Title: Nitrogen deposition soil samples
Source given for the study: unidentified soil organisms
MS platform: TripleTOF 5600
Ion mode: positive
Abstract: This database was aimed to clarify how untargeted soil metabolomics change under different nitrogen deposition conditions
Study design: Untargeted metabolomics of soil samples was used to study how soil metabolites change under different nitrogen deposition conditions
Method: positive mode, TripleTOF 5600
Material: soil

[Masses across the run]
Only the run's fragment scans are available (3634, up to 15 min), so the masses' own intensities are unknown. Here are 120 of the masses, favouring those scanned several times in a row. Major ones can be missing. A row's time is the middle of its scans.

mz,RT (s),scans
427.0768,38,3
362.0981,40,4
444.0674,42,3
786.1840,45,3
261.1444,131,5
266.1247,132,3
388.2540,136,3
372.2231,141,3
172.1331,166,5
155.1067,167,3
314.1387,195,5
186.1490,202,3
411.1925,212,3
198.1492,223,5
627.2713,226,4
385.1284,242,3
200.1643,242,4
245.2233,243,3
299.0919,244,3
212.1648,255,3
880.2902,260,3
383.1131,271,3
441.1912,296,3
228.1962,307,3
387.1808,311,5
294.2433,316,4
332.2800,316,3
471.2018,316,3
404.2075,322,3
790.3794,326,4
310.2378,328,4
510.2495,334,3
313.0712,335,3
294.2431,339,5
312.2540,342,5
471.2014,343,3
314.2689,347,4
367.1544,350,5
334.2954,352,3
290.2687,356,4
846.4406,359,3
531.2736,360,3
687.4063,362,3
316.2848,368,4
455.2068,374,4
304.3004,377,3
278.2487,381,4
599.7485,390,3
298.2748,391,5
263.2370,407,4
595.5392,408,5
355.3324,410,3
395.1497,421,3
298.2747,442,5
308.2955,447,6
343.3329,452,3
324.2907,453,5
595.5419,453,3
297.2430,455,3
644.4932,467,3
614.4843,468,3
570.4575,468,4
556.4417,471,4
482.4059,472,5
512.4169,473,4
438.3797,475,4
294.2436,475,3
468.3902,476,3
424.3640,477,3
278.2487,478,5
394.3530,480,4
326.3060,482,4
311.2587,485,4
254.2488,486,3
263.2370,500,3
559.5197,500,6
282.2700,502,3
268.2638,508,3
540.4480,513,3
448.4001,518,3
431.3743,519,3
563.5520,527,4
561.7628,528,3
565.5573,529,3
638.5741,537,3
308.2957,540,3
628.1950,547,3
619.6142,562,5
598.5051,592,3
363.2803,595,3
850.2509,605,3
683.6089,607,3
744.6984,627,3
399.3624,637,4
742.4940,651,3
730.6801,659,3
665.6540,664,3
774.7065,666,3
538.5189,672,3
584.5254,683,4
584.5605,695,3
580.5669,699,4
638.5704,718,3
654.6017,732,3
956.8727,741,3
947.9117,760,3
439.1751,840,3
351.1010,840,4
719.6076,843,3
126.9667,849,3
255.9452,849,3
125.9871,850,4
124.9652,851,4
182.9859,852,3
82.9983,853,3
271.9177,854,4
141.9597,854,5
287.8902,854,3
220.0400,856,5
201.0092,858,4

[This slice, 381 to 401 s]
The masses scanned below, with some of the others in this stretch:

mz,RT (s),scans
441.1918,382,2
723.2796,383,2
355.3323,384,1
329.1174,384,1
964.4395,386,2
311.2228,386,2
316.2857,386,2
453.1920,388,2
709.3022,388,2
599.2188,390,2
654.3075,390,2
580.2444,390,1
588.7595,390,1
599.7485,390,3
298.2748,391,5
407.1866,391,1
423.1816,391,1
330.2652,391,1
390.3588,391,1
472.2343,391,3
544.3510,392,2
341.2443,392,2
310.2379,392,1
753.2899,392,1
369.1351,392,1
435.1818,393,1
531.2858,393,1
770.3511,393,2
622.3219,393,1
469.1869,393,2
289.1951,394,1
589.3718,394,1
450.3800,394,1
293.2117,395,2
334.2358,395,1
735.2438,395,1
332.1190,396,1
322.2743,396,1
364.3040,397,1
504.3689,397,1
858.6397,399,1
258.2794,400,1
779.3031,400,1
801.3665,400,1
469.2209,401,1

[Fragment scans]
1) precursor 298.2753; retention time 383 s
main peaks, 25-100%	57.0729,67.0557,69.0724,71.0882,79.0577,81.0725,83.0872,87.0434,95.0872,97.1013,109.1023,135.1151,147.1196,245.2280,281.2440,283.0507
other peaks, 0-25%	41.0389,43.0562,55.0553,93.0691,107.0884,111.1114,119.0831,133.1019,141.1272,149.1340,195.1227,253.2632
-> Ion formula probably C18H36NO2+. This scan alone may not settle the call.

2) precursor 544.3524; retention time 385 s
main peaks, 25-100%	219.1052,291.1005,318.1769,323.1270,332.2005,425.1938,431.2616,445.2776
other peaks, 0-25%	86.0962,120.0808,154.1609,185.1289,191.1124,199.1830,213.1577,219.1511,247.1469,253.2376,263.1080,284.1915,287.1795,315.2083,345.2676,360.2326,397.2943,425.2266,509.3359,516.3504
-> Fragments with one fitting formula: 154.1609 C10H20N+, 86.0962 C5H12N+.

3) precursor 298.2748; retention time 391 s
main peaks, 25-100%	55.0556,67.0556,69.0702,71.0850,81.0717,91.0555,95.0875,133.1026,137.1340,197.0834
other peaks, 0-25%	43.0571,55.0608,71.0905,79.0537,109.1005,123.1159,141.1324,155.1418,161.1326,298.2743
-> Ion formula C18H36NO2+; adduct and structure open.

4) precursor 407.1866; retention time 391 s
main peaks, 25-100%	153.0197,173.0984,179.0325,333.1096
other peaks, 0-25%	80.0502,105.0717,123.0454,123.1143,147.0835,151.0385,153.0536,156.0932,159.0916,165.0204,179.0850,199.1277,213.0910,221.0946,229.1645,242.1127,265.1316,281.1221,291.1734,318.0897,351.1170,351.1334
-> Ion formula probably C25H27O5+.

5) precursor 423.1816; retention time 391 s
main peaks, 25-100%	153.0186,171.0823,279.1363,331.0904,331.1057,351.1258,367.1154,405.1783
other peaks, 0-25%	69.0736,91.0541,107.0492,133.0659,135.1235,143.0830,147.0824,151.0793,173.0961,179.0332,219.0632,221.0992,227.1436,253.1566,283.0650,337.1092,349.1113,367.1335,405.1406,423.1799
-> Ion formula probably C25H27O6+.

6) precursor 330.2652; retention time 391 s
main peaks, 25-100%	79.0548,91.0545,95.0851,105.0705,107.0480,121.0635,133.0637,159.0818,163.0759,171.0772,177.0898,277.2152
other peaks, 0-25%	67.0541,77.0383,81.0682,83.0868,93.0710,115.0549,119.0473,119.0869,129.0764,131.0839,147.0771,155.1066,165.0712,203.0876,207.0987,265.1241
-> Ion formula probably C18H36NO4+.

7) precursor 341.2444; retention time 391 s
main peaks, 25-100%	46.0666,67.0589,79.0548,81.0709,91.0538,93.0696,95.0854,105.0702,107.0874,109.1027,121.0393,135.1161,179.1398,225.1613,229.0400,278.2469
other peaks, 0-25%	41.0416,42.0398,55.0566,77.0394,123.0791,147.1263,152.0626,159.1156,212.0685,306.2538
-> Fragments with one fitting formula: 109.1027 C8H13+, 105.0702 C8H9+, 81.0709 C6H9+, 79.0548 C6H7+, 46.0666 C2H8N+.

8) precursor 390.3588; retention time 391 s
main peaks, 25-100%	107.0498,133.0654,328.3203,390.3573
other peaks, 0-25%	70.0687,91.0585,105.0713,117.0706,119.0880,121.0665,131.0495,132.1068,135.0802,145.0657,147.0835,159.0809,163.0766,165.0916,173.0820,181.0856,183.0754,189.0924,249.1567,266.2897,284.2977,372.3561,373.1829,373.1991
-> Ion formula probably C22H48NO4+.

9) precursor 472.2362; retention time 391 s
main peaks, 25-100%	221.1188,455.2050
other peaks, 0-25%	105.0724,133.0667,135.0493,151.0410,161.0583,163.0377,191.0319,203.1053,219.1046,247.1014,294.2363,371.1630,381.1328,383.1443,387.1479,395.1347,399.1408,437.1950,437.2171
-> Likely formula C26H30O7 ([M+NH4]+, ion C26H34NO7+).

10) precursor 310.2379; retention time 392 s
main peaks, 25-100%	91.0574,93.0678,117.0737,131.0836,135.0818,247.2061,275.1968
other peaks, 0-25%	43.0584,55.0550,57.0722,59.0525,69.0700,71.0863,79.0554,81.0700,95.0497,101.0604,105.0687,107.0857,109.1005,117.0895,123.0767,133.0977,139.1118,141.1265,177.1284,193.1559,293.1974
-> Ion formula C18H32NO3+; adduct and structure open.

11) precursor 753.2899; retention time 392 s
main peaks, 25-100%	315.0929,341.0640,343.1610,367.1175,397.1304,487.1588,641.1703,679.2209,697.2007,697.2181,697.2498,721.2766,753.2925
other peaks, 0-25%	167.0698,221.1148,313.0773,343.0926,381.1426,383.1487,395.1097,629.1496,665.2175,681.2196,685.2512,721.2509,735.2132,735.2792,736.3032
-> Losses from the precursor: H2O to 735.2792. Tentative formulas, best first: C38H45N2O14+ 0.35.

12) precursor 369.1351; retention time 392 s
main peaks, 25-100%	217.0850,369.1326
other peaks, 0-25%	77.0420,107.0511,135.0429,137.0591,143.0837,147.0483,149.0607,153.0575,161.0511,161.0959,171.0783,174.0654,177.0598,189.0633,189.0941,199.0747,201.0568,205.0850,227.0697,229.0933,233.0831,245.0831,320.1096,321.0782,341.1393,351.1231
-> Likely formula C21H20O6 ([M+H]+, ion C21H21O6+).

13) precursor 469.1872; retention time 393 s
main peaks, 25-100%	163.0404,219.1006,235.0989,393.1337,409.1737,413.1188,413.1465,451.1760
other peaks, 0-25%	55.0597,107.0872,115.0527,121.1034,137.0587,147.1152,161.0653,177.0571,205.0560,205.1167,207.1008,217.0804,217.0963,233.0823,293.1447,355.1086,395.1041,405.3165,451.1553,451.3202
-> The ion at 235.0989 would be the monomer if this is a proton-bound dimer. Losses from the precursor: H2O to 451.1760. Fragments with one fitting formula: 107.0872 C8H11+.

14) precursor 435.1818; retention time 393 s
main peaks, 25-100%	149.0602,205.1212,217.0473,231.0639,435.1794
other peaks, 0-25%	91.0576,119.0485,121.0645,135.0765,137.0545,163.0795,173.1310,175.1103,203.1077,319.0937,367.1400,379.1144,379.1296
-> Ion formula C26H27O6+; adduct and structure open.

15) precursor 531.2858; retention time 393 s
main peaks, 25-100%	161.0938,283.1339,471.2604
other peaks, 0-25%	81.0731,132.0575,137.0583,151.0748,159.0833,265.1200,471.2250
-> Ion formula probably C32H39N2O5+.
Possible structures for C32H38N2O5 [M+H]+ (probability): Cortivazol, CC(=O)OCC(=O)C1(O)C(C)CC2C3C=C(C)C4=Cc5c(cnn5-c5ccccc5)CC4(C)C3C(O)CC21C 49%; not listed 51%

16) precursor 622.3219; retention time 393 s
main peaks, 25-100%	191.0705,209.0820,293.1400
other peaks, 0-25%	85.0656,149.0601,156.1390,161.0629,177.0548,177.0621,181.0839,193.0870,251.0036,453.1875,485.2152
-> [M+NH4]+ of C32H44O11; a weak lead is COc1cc(C(O)C(COC(=O)CC(C)C)Oc2c(OC)cc(C=CCOC(=O)CC(C)C)cc2OC)cc(OC)c1O or something close to it.
Possible structures for C32H44O11 [M+NH4]+ (probability): COc1cc(C(O)C(COC(=O)CC(C)C)Oc2c(OC)cc(C=CCOC(=O)CC(C)C)cc2OC)cc(OC)c1O 34%; COc1cc(C(OC(=O)CC(C)C)C(C)Oc2c(OC)cc(C(O)C(C)OC(=O)CC(C)C)cc2OC)cc2c1OCO2 (in silico) 3%; not listed 63%

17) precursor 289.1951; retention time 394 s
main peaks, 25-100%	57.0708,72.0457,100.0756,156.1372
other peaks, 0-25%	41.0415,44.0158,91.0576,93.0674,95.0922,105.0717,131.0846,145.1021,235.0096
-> Fragments with one fitting formula: 72.0457 C3H6NO+, 57.0708 C4H9+. Tentative formulas, best first: C14H29N2O2S+ 0.74. Top candidate: [M+H]+ of C14H28N2O2S.

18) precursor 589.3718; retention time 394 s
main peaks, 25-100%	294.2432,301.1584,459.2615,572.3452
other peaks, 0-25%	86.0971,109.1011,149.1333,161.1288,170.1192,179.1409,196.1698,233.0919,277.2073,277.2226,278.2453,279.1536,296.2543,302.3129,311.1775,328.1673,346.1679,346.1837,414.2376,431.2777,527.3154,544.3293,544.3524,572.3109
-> Losses from the precursor: NH3 to 572.3452, CH3NO to 544.3524. Ion formula probably C30H49N6O6+.

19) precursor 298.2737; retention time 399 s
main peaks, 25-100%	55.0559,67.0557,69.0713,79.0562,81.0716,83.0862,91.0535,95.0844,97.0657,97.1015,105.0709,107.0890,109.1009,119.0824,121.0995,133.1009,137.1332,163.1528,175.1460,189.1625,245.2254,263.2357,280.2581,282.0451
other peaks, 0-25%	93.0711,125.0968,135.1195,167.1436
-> Losses from the precursor: H2O + NH3 to 263.2357. Likely formula C18H35NO2 ([M+H]+, ion C18H36NO2+). Class: Fatty Acyls.

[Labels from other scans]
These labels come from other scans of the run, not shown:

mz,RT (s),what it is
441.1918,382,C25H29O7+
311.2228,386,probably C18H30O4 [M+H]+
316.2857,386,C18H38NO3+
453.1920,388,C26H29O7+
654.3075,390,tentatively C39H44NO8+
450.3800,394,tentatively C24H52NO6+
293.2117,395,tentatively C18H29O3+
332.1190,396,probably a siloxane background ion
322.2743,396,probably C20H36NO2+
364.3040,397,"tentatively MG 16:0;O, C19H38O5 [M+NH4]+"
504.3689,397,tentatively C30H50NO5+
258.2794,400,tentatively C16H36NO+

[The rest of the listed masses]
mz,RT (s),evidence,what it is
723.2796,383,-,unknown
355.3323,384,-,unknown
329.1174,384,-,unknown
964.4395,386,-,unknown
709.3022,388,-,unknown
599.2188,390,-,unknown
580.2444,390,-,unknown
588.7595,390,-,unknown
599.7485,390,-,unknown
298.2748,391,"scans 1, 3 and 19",probably C18H35NO2 [M+H]+
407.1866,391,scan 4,tentatively C25H27O5+
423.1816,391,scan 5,tentatively C25H27O6+
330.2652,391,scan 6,tentatively C18H36NO4+
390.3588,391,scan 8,tentatively C22H48NO4+
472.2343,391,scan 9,probably C26H30O7 [M+NH4]+
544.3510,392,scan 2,unknown
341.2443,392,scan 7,unknown
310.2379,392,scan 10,probably C18H32NO3+
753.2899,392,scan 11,unknown
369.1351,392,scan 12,probably C21H20O6 [M+H]+
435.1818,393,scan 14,C26H27O6+
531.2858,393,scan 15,tentatively C32H39N2O5+
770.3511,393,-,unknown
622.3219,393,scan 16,"tentatively COc1cc(C(O)C(COC(=O)CC(C)C)Oc2c(OC)cc(C=CCOC(=O)CC(C)C)cc2OC)cc(OC)c1O or an isomer, C32H44O11 [M+NH4]+"
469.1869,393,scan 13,unknown
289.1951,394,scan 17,unknown
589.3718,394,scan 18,tentatively C30H49N6O6+
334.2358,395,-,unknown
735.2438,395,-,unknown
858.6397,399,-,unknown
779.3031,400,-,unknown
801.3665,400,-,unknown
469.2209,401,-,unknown